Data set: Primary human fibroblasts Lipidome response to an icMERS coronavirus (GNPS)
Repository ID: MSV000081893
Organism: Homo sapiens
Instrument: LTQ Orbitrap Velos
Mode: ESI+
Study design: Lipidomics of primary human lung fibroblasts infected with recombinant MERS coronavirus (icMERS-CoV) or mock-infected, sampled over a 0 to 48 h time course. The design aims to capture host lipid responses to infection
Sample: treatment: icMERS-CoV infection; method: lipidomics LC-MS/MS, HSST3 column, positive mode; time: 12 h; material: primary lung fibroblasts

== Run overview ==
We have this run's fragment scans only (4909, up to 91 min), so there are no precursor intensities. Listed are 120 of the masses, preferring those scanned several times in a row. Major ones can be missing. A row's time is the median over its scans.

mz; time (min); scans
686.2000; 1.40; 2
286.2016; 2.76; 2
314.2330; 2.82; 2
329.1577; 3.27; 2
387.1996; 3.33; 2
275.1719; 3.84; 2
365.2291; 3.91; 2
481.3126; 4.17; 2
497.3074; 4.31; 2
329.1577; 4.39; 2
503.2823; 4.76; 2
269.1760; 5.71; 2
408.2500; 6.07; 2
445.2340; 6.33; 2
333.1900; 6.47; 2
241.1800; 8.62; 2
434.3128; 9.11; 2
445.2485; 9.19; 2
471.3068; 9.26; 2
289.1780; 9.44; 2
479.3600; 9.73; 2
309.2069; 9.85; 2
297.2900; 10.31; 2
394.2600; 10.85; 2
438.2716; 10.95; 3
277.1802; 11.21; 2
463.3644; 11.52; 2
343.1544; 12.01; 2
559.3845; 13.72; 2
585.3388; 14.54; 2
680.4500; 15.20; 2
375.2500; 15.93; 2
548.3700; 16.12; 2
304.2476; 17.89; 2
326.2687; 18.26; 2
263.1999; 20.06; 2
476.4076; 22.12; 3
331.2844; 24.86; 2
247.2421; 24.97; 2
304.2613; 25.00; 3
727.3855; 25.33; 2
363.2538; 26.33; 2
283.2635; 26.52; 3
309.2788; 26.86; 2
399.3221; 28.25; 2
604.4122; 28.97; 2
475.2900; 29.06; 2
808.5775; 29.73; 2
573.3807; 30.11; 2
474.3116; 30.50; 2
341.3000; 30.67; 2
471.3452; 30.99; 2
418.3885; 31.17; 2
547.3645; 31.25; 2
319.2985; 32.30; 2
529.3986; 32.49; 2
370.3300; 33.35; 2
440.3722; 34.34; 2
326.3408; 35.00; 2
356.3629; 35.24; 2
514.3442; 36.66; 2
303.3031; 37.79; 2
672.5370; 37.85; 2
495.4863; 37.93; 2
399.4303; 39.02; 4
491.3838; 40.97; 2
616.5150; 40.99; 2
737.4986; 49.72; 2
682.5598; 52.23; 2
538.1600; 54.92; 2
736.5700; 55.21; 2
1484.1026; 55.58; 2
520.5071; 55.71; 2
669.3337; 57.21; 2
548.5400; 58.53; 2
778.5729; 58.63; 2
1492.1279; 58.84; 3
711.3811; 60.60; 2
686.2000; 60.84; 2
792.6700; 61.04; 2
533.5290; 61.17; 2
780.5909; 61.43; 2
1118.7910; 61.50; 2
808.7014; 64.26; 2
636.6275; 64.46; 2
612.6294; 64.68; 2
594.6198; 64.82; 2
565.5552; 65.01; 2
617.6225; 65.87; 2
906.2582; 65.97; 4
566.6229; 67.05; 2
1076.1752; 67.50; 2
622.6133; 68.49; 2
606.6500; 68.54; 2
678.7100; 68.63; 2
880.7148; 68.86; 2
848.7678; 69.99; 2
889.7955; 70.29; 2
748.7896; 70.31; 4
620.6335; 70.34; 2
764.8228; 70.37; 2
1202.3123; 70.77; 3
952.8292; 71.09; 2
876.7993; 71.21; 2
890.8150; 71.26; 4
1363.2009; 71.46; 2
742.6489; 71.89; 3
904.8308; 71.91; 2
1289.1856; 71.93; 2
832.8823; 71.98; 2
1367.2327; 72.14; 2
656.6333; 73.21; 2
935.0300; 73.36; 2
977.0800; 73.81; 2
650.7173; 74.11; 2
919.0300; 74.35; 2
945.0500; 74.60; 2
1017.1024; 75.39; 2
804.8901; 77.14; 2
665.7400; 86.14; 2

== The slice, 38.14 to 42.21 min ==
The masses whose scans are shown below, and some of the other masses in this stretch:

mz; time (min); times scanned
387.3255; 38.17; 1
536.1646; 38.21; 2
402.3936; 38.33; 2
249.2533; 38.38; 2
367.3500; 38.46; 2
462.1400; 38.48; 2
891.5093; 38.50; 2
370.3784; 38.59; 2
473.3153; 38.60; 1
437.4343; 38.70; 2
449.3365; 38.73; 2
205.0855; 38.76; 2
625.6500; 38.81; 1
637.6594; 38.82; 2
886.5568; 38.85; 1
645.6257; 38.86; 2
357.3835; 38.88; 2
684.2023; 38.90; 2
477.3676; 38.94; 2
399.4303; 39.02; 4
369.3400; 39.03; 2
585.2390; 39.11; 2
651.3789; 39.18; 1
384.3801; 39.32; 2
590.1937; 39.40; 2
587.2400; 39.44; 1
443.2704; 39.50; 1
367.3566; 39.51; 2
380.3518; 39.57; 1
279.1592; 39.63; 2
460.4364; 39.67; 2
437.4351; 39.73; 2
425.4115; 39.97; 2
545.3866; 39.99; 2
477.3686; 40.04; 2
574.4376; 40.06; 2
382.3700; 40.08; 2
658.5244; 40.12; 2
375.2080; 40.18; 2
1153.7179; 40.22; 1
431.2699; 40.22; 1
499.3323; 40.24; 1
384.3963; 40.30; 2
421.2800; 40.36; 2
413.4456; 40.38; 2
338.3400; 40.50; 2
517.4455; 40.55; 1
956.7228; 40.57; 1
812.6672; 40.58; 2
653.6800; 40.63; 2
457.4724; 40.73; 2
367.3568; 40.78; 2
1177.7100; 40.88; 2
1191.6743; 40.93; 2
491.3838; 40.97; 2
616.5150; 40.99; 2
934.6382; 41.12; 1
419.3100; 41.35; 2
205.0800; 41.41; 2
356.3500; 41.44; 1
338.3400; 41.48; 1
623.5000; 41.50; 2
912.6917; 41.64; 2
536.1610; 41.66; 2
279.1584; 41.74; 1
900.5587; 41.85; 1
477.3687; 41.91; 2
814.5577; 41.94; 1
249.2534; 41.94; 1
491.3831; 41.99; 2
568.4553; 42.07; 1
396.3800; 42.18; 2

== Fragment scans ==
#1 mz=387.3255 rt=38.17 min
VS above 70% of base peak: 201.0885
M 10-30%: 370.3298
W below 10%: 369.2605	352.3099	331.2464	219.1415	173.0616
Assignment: Tentative composition C24H44NaO2+. This ion alone may not settle the call.

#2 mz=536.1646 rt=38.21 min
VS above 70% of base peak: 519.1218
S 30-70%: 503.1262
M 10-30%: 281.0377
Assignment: Reads as siloxane background ion. This scan alone may not settle the call. Estimated probability 0.93.

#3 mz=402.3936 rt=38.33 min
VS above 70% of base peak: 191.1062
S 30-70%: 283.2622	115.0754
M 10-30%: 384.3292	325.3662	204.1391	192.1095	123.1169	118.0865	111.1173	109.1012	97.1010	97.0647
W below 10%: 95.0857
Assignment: By mass alone: 123.1169 C9H15+, 118.0865 C5H12NO2+, 111.1173 C8H15+, 109.1012 C8H13+, 97.1010 C7H13+. Formula candidates: C24H52NO3+ 0.13. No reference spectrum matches.

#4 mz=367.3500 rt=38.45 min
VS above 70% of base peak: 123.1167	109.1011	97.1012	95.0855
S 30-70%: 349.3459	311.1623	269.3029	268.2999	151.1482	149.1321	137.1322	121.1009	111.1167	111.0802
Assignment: By mass alone: 123.1167 C9H15+, 111.1167 C8H15+, 109.1011 C8H13+, 97.1012 C7H13+, 95.0855 C7H11+. No formula scored well. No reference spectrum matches.

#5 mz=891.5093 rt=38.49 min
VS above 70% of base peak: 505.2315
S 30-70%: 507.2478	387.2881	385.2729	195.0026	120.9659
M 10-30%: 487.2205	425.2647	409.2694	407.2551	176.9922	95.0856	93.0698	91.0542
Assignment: Assigned product ions: 195.0026 C3H9NaO6P+, 176.9922 C3H7NaO5P+, 93.0698 C7H9+. C50H77NaO10P+; most likely C50H77O10P as [M+Na]+. No structure assigned. Estimated probability 0.79.

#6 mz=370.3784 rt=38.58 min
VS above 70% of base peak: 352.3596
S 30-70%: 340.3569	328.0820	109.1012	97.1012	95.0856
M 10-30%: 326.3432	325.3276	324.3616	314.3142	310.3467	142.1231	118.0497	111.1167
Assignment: Neutral losses: C4H8 to 314.3142. Tentative composition C22H48N3O+. This scan alone may not settle the call.

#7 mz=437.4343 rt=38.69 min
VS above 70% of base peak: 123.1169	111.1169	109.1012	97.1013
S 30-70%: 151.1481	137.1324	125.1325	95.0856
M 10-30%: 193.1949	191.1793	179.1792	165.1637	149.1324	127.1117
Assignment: Assigned ions: 123.1169 C9H15+, 111.1169 C8H15+, 109.1012 C8H13+, 97.1013 C7H13+. C29H57O2+; most likely C29H56O2 as [M+H]+. No structure assigned. Estimated probability 0.86.

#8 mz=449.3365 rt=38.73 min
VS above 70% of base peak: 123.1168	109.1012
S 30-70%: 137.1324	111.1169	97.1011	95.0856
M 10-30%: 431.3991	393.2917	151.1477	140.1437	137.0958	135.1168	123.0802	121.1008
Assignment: By mass alone: 123.1168 C9H15+, 111.1169 C8H15+, 109.1012 C8H13+, 97.1011 C7H13+, 95.0856 C7H11+. Formula candidates: C26H45N2O4+ 0.34. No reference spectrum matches.

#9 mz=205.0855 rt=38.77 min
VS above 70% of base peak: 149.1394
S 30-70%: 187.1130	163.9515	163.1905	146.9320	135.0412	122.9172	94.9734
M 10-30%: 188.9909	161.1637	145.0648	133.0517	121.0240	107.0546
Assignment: Neutral losses: C2H4O2 to 145.0648. Ion formula C12H13O3+; adduct and structure open. This scan alone may not settle the call. Some main peaks are unassigned, so the spectrum may be mixed.

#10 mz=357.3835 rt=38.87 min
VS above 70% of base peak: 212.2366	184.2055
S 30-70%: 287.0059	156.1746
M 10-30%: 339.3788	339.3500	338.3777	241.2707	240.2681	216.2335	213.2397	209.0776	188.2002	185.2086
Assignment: By mass alone: 156.1746 C10H22N+. Formula candidates: C22H49N2O+ 0.09. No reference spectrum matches.

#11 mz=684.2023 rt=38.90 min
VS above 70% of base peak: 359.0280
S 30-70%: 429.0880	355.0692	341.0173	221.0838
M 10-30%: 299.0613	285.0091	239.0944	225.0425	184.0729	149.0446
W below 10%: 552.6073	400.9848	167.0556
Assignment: Reads as siloxane background ion. Estimated probability 0.95.

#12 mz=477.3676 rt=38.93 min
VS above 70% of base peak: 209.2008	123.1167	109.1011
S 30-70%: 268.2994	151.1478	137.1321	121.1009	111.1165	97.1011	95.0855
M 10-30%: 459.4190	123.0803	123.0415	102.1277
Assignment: By mass alone: 123.1167 C9H15+, 111.1165 C8H15+, 109.1011 C8H13+, 97.1011 C7H13+, 95.0855 C7H11+. Formula candidates: C28H49N2O4+ 0.26. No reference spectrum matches.

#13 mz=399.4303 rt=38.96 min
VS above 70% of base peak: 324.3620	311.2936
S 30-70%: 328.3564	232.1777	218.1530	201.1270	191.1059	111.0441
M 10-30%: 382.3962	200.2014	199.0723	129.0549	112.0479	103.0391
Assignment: By mass alone: 103.0391 C4H7O3+. No formula scored well. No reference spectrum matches.

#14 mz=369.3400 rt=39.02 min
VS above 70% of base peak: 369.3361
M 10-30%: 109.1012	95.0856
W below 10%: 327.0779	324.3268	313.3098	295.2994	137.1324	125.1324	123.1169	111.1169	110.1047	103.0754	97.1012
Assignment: Assigned product ions: 109.1012 C8H13+, 95.0856 C7H11+. Ion formula C23H45O3+; adduct and structure open. Estimated probability 0.96.

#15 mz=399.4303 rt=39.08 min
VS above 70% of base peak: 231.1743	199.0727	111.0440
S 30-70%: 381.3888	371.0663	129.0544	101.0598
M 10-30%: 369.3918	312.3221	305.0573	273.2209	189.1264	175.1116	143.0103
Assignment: No formula scored well. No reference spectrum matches.

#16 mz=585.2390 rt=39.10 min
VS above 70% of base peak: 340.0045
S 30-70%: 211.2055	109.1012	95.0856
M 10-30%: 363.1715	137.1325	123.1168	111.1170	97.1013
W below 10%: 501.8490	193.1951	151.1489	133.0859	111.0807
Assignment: By mass alone: 123.1168 C9H15+, 111.1170 C8H15+, 109.1012 C8H13+, 97.1013 C7H13+, 95.0856 C7H11+. No formula scored well. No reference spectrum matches.

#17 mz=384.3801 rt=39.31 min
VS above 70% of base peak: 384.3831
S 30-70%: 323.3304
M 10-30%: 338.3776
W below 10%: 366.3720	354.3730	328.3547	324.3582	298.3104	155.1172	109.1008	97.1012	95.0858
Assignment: Peaks explained: 366.3720 C24H48NO+, 338.3776 C23H48N+, 323.3304 C22H43O+. C24H50NO2+; most likely C24H49NO2 as [M+H]+. No structure assigned. Estimated probability 0.96.

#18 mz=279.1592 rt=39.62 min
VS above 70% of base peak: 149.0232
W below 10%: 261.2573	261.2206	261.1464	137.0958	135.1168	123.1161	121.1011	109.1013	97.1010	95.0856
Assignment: Assigned product ions: 149.0232 C8H5O3+, 137.0958 C9H13O+, 123.1161 C9H15+, 121.1011 C9H13+, 109.1013 C8H13+, 95.0856 C7H11+. Formula C16H22O4, ion [M+H]+. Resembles Dibutyl phthalate (CCCCOC(=O)c1ccccc1C(=O)OCCCC) but not peak for peak; possibly an isomer.

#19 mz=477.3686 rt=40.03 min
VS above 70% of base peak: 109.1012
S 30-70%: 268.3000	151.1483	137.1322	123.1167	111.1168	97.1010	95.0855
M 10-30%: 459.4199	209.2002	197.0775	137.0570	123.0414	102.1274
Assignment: By mass alone: 151.1483 C11H19+, 123.1167 C9H15+, 109.1012 C8H13+, 97.1010 C7H13+, 95.0855 C7H11+. Formula candidates: C28H49N2O4+ 0.35. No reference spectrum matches.

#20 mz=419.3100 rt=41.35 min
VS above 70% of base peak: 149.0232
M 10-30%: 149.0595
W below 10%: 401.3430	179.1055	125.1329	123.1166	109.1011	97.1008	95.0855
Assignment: Peaks explained: 149.0595 C9H9O2+, 149.0232 C8H5O3+, 109.1011 C8H13+. C26H43O4+; most likely C26H42O4 as [M+H]+. No structure assigned. Estimated probability 0.94.

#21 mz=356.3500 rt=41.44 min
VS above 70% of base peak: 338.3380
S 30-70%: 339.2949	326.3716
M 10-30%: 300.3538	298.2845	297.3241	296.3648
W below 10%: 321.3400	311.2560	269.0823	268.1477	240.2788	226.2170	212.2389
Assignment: Neutral losses: H2O to 338.3380. Peaks explained: 226.2170 C14H28NO+, 212.2389 C14H30N+. Tentative composition C22H46NO2+.

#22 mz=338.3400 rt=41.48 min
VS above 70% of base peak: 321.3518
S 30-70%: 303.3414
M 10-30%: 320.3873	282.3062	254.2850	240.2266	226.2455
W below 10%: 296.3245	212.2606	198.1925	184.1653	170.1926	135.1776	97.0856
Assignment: Tentative composition C22H44NO+. This scan alone may not settle the call. Some main peaks are unassigned, so the spectrum may be mixed.

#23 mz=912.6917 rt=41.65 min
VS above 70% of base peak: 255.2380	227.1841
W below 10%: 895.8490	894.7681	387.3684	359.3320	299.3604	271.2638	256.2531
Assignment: Ion formula C48H98NO14+; adduct and structure open. This scan alone may not settle the call. Some main peaks are unassigned, so the spectrum may be mixed.

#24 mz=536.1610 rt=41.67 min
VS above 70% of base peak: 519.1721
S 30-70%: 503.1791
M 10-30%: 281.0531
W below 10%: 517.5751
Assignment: Reads as siloxane background ion. This scan alone may not settle the call. Estimated probability 0.93.

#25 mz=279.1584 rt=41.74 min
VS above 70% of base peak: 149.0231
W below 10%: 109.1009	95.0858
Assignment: [M+H]+ of C16H22O4; a weak lead is Dibutyl phthalate, CCCCOC(=O)c1ccccc1C(=O)OCCCC or something close to it. Estimated probability 0.52.

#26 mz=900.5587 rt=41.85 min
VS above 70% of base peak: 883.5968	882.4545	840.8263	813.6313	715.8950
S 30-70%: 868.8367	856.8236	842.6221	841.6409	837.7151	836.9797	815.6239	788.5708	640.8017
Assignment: Tentative composition C47H83NO13P+. This ion alone may not settle the call. Some main peaks are unassigned, so the spectrum may be mixed.

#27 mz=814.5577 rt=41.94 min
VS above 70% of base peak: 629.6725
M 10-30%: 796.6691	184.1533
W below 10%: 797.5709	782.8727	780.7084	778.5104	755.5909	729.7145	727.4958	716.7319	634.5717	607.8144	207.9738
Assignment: Tentative composition C44H81NO10P+. Some main peaks are unassigned, so the spectrum may be mixed.

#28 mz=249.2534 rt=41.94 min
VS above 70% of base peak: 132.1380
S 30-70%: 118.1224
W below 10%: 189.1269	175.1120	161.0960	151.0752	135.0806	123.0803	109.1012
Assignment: By mass alone: 132.1380 C7H18NO+, 118.1224 C6H16NO+. No formula scored well. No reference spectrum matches.

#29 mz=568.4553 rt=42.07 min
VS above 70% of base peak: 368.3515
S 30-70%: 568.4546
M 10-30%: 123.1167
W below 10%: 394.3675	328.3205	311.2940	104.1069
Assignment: Peaks explained: 368.3515 C23H46NO2+, 123.1167 C9H15+. C33H62NO6+; most likely C33H61NO6 as [M+H]+. No structure assigned. Estimated probability 0.82.
Chance of each structure for C33H61NO6 [M+H]+: 0.21 CCCCCCCCCCCCCCCCCC(=O)OCCN1C(C)(C)CC(OC(=O)CCC(=O)O)CC1(C)C (in silico); 0.79 not listed

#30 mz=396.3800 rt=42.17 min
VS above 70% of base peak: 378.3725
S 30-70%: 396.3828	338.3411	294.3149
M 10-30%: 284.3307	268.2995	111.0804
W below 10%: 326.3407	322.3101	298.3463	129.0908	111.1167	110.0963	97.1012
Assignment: By mass alone: 111.1167 C8H15+, 110.0963 C7H12N+, 97.1012 C7H13+. Formula candidates: C25H50NO2+ 0.84. If right, neutral C25H49NO2, [M+H]+. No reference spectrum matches.

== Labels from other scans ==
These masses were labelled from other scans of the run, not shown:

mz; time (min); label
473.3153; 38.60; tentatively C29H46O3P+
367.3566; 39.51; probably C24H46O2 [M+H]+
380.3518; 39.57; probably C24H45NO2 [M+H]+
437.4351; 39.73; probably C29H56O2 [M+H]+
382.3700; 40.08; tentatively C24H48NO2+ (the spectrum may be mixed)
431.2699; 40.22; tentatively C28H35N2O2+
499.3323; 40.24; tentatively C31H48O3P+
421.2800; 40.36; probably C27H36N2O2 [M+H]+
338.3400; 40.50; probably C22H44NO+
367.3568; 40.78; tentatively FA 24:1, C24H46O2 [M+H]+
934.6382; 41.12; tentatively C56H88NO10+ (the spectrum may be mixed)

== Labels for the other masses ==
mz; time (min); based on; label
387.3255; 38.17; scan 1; tentatively C24H44NaO2+
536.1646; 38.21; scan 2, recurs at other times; probably a siloxane background ion (perhaps background, or a peak's tail)
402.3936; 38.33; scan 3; unknown
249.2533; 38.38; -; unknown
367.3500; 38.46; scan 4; unknown
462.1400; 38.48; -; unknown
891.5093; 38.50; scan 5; probably C50H77O10P [M+Na]+
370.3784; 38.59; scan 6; tentatively C22H48N3O+
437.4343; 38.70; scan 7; probably C29H56O2 [M+H]+
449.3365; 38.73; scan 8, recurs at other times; unknown (perhaps background, or a peak's tail)
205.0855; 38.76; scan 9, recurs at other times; probably C12H13O3+ (the spectrum may be mixed) (perhaps background, or a peak's tail)
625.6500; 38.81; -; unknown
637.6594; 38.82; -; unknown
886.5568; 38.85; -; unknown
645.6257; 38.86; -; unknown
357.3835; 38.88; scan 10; unknown
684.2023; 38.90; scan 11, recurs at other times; probably a siloxane background ion (perhaps background, or a peak's tail)
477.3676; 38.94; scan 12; unknown
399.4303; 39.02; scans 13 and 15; unknown
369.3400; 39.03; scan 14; C23H45O3+
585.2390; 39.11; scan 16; unknown
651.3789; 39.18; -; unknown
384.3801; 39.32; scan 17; probably C24H49NO2 [M+H]+
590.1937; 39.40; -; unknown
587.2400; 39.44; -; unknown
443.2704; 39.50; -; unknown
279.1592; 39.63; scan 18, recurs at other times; tentatively Dibutyl phthalate or an isomer, C16H22O4 [M+H]+, usually a lab contaminant (perhaps background, or a peak's tail)
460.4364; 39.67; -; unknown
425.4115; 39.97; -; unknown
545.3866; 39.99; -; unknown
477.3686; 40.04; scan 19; unknown
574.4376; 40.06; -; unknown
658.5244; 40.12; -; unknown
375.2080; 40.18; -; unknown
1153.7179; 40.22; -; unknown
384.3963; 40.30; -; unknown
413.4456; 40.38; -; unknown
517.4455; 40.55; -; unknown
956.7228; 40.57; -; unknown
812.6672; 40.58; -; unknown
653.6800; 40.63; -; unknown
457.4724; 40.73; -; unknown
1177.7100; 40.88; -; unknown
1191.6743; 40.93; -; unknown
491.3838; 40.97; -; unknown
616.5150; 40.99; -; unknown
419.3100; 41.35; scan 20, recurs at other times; probably C26H42O4 [M+H]+ (perhaps background, or a peak's tail)
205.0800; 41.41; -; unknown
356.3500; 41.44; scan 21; tentatively C22H46NO2+
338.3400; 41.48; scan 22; tentatively C22H44NO+ (the spectrum may be mixed)
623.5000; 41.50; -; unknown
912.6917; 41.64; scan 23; probably C48H98NO14+ (the spectrum may be mixed)
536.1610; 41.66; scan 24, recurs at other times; probably a siloxane background ion (perhaps background, or a peak's tail)
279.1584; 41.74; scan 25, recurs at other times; tentatively Dibutyl phthalate or an isomer, C16H22O4 [M+H]+, usually a lab contaminant (perhaps background, or a peak's tail)
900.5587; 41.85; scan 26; tentatively C47H83NO13P+ (the spectrum may be mixed)
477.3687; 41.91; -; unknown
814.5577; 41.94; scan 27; tentatively C44H81NO10P+ (the spectrum may be mixed)
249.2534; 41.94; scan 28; unknown
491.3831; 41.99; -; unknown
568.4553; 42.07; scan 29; probably C33H61NO6 [M+H]+
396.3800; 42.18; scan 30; unknown